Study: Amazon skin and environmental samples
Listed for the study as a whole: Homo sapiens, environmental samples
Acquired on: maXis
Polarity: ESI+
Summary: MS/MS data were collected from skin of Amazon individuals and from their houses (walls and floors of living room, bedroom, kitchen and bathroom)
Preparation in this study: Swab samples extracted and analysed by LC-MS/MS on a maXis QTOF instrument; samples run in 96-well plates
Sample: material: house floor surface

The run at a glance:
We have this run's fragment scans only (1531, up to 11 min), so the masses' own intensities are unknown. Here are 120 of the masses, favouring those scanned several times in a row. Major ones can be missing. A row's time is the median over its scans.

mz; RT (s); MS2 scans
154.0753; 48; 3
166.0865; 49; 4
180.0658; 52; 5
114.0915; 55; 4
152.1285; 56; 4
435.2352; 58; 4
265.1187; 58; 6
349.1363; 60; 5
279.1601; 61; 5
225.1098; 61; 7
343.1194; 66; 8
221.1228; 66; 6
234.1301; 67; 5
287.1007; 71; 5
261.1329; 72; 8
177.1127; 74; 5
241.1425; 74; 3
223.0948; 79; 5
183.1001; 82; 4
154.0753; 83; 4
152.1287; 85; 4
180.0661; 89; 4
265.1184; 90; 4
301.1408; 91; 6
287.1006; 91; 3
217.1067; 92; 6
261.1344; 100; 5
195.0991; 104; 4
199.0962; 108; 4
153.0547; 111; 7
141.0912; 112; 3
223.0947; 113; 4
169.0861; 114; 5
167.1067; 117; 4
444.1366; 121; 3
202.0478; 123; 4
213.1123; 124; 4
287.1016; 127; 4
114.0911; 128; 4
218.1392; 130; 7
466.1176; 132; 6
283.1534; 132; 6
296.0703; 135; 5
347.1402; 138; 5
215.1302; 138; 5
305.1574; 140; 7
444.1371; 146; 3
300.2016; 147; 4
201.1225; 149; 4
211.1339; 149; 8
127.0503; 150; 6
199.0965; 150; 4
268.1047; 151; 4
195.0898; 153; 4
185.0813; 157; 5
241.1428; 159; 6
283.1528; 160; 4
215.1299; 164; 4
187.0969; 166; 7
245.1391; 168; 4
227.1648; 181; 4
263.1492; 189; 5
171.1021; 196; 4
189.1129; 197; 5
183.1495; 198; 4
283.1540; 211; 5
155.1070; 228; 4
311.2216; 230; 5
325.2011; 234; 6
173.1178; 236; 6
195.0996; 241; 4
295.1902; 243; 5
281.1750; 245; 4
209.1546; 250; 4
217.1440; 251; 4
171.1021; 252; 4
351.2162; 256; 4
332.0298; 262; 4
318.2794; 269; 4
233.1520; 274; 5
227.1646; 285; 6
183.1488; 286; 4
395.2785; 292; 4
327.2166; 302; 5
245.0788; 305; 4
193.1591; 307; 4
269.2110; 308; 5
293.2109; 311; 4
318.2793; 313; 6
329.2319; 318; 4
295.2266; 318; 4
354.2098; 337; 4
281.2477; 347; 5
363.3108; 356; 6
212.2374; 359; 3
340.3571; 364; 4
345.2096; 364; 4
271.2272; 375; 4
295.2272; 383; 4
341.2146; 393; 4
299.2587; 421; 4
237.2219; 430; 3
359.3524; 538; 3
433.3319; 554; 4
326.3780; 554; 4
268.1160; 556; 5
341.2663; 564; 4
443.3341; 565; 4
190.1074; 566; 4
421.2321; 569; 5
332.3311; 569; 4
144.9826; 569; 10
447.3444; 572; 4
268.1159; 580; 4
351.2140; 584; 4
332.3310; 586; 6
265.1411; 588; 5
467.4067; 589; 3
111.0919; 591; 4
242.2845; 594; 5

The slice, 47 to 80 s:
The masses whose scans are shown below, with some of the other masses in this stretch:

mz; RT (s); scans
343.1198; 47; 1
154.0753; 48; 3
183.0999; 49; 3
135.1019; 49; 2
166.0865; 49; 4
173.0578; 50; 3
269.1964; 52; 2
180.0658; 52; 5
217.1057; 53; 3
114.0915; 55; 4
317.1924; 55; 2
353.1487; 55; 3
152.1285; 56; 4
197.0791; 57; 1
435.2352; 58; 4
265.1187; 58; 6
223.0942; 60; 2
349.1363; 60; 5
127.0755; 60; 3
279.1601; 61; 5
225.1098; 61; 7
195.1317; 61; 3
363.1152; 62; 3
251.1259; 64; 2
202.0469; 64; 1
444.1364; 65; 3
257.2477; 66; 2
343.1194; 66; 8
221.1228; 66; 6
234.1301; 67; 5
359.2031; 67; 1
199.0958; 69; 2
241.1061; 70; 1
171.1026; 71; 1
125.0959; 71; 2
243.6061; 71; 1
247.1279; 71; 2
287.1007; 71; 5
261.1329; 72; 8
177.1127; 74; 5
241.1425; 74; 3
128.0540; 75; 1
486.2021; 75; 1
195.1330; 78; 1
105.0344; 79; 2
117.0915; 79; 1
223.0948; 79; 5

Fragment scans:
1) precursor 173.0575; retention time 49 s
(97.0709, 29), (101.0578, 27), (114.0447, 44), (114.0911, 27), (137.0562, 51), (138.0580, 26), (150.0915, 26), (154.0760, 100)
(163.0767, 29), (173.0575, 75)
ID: Ion formula probably C6H14KO3+. Another ion of the same compound would help confirm this. Some main peaks are unassigned, so the spectrum may be mixed.

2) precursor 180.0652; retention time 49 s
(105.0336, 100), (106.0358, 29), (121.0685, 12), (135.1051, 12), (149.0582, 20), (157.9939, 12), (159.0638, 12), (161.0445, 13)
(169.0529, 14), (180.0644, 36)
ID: Ion formula probably C9H10NO3+.

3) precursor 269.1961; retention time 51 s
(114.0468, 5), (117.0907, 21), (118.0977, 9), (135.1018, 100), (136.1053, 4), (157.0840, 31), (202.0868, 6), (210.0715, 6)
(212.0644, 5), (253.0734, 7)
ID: Possibly a dimer of the ion at 135.1018. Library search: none. Formula: undetermined. Small ions: 135.1018 C6H15O3+, 118.0977 C4H12N3O+.

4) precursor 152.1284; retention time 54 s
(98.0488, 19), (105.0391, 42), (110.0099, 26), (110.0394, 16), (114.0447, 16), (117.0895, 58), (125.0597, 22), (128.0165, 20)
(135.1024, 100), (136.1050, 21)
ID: Ion formula probably C6H18NO3+. Some main peaks are unassigned, so the spectrum may be mixed.

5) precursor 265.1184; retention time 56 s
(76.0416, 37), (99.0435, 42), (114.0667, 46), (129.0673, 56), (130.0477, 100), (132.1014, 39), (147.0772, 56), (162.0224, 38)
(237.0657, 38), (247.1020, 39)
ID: Ion formula probably C13H17N2O4+.

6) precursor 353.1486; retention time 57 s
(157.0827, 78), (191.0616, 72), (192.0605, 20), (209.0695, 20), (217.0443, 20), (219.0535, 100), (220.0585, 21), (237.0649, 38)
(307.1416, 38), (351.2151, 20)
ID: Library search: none. Formula: undetermined. Neutral losses: CH2O2 to 307.1416.

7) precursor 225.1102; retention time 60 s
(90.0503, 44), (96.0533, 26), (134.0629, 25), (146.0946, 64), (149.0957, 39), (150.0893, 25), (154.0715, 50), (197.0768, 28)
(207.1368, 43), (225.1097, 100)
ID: Ion formula probably C10H18NaO4+. This spectrum alone may not be enough to confirm it.

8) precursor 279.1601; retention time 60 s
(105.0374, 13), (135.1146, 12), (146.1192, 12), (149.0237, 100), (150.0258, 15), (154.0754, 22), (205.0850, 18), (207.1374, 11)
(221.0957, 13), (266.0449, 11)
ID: C16H23O4+; most likely C16H22O4 as [M+H]+. No structure assigned.

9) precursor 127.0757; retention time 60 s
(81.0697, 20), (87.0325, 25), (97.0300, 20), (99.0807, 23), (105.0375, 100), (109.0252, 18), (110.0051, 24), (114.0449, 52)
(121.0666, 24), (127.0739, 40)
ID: C7H11O2+; most likely C7H10O2 as [M+H]+. No structure assigned. Some main peaks are unassigned, so the spectrum may be mixed.

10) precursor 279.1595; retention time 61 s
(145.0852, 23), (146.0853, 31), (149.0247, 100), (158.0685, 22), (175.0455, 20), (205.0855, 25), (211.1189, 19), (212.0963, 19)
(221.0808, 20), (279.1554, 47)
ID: C16H23O4+; most likely C16H22O4 as [M+H]+. No structure assigned. Some main peaks are unassigned, so the spectrum may be mixed.

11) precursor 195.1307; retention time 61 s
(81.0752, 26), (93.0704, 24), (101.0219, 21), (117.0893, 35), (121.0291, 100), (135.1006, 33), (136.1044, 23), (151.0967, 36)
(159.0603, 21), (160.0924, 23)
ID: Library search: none. Formula: undetermined. Neutral losses: H2O + NH3 to 160.0924.

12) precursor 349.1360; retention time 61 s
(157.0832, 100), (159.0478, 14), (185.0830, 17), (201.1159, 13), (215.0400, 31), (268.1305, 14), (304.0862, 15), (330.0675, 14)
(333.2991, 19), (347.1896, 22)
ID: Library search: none. Formula: undetermined.

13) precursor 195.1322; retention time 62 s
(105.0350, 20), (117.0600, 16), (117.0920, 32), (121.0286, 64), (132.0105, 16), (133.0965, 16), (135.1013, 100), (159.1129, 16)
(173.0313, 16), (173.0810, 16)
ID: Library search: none. Formula: undetermined. Small ions: 135.1013 C6H15O3+, 133.0965 C5H13N2O2+.

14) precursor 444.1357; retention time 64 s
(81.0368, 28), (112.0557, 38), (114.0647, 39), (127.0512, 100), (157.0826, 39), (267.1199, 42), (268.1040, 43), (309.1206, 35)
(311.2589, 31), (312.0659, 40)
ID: [M+H]+ of C16H21N5O10; a weak lead is Cc1cn(C2CC(N=[N+]=[N-])C(COC3OC(C(=O)O)C(O)C(O)C3O)O2)c(=O)[nH]c1=O or something close to it.
Fragment ions:
  127.0512: C5H7N2O2+
  268.1040: C10H14N5O4+
  312.0659: C8H14N3O10+

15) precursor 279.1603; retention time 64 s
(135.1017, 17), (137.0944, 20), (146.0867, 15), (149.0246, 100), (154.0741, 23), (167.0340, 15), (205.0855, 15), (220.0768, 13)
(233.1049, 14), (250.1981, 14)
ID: The ion is C16H23O4+. This scan alone may not settle the call. Some main peaks are unassigned, so the spectrum may be mixed.

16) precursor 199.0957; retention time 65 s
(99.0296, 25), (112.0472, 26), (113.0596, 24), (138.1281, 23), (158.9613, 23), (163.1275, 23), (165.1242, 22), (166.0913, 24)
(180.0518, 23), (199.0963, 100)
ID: Ion formula probably C10H15O4+. This scan alone may not settle the call. Some main peaks are unassigned, so the spectrum may be mixed.

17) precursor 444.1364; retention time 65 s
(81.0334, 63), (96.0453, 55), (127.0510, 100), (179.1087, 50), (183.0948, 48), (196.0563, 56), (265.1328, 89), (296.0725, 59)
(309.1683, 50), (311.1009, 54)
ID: Ion formula probably C16H22N5O10+.
Fragment ions:
  81.0334: C5H5O+
  96.0453: C5H6NO+
  127.0510: C5H7N2O2+
  196.0563: C4H10N3O6+
  296.0725: C8H14N3O9+
Ranked candidates for C16H21N5O10 [M+H]+:
  Cc1cn(C2CC(N=[N+]=[N-])C(COC3OC(C(=O)O)C(O)C(O)C3O)O2)c(=O)[nH]c1=O 0.49
  something else 0.51

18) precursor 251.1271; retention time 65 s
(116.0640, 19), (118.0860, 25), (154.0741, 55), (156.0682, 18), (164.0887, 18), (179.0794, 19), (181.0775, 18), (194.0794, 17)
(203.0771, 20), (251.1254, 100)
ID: Ion formula probably C12H20NaO4+. This scan alone may not settle the call. Some main peaks are unassigned, so the spectrum may be mixed.

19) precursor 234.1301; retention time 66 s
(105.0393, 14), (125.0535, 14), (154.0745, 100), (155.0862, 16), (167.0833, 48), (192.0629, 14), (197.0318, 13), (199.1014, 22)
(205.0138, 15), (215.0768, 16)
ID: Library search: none. Formula: undetermined. Small ions: 155.0862 C12H11+.

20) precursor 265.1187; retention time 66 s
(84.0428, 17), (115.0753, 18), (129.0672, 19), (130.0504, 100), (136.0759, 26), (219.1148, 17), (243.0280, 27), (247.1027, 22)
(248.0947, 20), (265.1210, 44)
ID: Ion formula probably C13H17N2O4+. This scan alone may not settle the call.

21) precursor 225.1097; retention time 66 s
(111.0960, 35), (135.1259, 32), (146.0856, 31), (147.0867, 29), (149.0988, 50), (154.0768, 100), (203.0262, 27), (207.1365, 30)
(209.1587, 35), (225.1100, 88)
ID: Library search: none. Formula: undetermined.

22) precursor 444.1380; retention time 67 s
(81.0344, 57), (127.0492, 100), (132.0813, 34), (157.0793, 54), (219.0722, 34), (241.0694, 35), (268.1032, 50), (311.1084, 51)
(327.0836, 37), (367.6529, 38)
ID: [M+H]+ of C16H21N5O10; a weak lead is Cc1cn(C2CC(N=[N+]=[N-])C(COC3OC(C(=O)O)C(O)C(O)C3O)O2)c(=O)[nH]c1=O or something close to it.
Fragment ions:
  81.0344: C5H5O+
  132.0813: C9H10N+
  219.0722: C6H11N4O5+
  311.1084: C10H19N2O9+
  327.0836: C13H15N2O8+

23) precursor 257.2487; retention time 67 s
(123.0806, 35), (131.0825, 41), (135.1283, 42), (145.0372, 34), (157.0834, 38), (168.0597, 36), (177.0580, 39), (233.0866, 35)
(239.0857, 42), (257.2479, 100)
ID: Ion formula probably C16H33O2+. This scan alone may not settle the call. Some main peaks are unassigned, so the spectrum may be mixed.

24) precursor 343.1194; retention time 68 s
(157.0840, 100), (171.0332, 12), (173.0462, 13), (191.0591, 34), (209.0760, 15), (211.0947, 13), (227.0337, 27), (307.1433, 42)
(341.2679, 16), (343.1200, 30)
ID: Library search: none. Formula: undetermined. Neutral losses: HCl to 307.1433.

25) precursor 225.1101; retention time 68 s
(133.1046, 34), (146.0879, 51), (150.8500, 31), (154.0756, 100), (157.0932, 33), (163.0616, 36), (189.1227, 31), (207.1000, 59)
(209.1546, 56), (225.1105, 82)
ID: Ion formula probably C10H18NaO4+. Some main peaks are unassigned, so the spectrum may be mixed.

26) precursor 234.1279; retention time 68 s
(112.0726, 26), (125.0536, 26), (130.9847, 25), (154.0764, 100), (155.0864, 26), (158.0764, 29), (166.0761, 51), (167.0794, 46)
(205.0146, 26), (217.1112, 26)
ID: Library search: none. Formula: undetermined. Small ions: 155.0864 C12H11+.

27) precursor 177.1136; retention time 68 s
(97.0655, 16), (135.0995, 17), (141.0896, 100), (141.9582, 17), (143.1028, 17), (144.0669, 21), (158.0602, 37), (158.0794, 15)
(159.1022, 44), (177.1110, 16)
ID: The ion is C8H17O4+. This scan alone may not settle the call.

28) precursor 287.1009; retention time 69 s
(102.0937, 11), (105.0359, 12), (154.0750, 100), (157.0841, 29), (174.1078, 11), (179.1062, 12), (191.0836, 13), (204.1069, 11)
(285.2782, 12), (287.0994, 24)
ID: C13H16N2NaO4+; most likely C13H16N2O4 as [M+Na]+. No structure assigned. Another ion of the same compound would help confirm this.
Fragment ions:
  179.1062: C11H15O2+
  287.0994: precursor

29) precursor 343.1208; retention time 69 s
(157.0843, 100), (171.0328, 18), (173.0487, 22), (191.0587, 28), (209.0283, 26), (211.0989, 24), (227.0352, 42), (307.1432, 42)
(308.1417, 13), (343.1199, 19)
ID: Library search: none. Formula: undetermined. Neutral losses: HCl to 307.1432.

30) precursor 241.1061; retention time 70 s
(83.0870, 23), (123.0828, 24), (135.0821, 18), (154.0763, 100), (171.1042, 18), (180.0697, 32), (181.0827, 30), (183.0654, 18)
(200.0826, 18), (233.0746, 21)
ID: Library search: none. Formula: undetermined.

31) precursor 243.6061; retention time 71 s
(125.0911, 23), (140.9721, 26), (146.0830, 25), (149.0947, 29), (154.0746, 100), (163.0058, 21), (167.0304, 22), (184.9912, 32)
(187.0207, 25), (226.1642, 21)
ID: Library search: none. Formula: undetermined.

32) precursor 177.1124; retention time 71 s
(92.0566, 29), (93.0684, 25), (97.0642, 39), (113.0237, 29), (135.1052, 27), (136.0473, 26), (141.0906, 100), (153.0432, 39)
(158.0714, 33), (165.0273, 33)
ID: C8H17O4+; most likely C8H16O4 as [M+H]+. No structure assigned. Some main peaks are unassigned, so the spectrum may be mixed.

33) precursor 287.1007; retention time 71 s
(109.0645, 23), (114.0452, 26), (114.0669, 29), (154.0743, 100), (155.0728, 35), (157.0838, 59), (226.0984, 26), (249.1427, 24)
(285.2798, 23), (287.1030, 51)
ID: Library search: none. Tentative formulas, best first: C13H14F3N2O2+, score 0.08.

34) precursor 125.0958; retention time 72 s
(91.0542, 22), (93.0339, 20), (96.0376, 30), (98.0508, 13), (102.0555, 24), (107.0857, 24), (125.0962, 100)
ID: Ion formula probably C8H13O+. This scan alone may not settle the call.

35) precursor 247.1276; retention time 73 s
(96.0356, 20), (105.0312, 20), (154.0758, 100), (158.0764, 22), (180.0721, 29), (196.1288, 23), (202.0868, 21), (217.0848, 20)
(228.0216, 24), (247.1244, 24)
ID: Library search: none. Formula: undetermined.

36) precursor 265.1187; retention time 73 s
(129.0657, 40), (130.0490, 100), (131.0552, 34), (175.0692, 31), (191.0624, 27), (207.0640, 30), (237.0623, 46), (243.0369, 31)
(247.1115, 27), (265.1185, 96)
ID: [M+H]+ of C13H16N2O4; a weak lead is Phenylacetylglutamine, NC(=O)CCC(NC(=O)Cc1ccccc1)C(=O)O or something close to it.

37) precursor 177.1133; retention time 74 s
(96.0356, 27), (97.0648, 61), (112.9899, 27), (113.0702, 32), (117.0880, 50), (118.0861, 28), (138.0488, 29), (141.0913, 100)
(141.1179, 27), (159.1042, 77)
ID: The ion is C8H17O4+. This scan alone may not settle the call. Some main peaks are unassigned, so the spectrum may be mixed.

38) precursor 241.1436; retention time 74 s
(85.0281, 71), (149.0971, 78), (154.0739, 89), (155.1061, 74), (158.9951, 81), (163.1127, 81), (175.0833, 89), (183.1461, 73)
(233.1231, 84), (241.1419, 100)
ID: Ion formula probably C13H21O4+. This scan alone may not settle the call. Some main peaks are unassigned, so the spectrum may be mixed.

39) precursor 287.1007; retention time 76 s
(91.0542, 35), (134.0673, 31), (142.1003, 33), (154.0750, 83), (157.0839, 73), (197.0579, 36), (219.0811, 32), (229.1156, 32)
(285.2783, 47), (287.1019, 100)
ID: Ion formula probably C13H16N2NaO4+. Another ion of the same compound would help confirm this.

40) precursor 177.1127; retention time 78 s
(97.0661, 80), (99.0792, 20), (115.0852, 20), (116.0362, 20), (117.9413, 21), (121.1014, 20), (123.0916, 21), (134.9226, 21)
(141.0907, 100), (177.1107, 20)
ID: C8H17O4+; most likely C8H16O4 as [M+H]+. No structure assigned. Some main peaks are unassigned, so the spectrum may be mixed.

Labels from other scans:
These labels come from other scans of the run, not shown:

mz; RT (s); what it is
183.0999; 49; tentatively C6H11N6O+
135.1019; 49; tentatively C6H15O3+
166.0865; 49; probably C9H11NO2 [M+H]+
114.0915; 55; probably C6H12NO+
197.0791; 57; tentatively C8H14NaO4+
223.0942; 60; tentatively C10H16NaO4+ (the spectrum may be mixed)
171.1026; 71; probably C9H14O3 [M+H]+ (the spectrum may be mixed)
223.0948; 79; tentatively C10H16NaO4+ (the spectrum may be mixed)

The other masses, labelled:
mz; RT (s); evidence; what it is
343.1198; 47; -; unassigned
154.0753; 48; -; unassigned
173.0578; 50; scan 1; tentatively C6H14KO3+ (the spectrum may be mixed)
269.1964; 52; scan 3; unassigned
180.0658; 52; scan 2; tentatively C9H10NO3+
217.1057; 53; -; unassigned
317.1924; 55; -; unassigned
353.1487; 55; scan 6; unassigned
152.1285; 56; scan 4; tentatively C6H18NO3+ (the spectrum may be mixed)
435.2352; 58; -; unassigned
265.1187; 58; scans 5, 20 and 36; tentatively Phenylacetylglutamine or an isomer, C13H16N2O4 [M+H]+
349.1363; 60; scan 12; unassigned
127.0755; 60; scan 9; probably C7H10O2 [M+H]+ (the spectrum may be mixed)
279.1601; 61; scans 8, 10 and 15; probably C16H22O4 [M+H]+
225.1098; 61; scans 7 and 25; tentatively C10H18NaO4+
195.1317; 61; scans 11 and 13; unassigned
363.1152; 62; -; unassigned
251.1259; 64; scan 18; tentatively C12H20NaO4+ (the spectrum may be mixed)
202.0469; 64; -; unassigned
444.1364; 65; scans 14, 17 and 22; tentatively Cc1cn(C2CC(N=[N+]=[N-])C(COC3OC(C(=O)O)C(O)C(O)C3O)O2)c(=O)[nH]c1=O or an isomer, C16H21N5O10 [M+H]+
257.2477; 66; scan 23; tentatively C16H33O2+ (the spectrum may be mixed)
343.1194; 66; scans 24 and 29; unassigned
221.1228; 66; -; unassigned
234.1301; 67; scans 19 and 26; unassigned
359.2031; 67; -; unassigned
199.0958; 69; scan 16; tentatively C10H15O4+ (the spectrum may be mixed)
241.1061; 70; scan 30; unassigned
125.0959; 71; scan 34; tentatively C8H13O+
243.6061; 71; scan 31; unassigned
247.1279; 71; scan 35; unassigned
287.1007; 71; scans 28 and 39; probably C13H16N2O4 [M+Na]+
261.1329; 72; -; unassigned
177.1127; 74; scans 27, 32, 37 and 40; probably C8H16O4 [M+H]+ (the spectrum may be mixed)
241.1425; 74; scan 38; tentatively C13H21O4+ (the spectrum may be mixed)
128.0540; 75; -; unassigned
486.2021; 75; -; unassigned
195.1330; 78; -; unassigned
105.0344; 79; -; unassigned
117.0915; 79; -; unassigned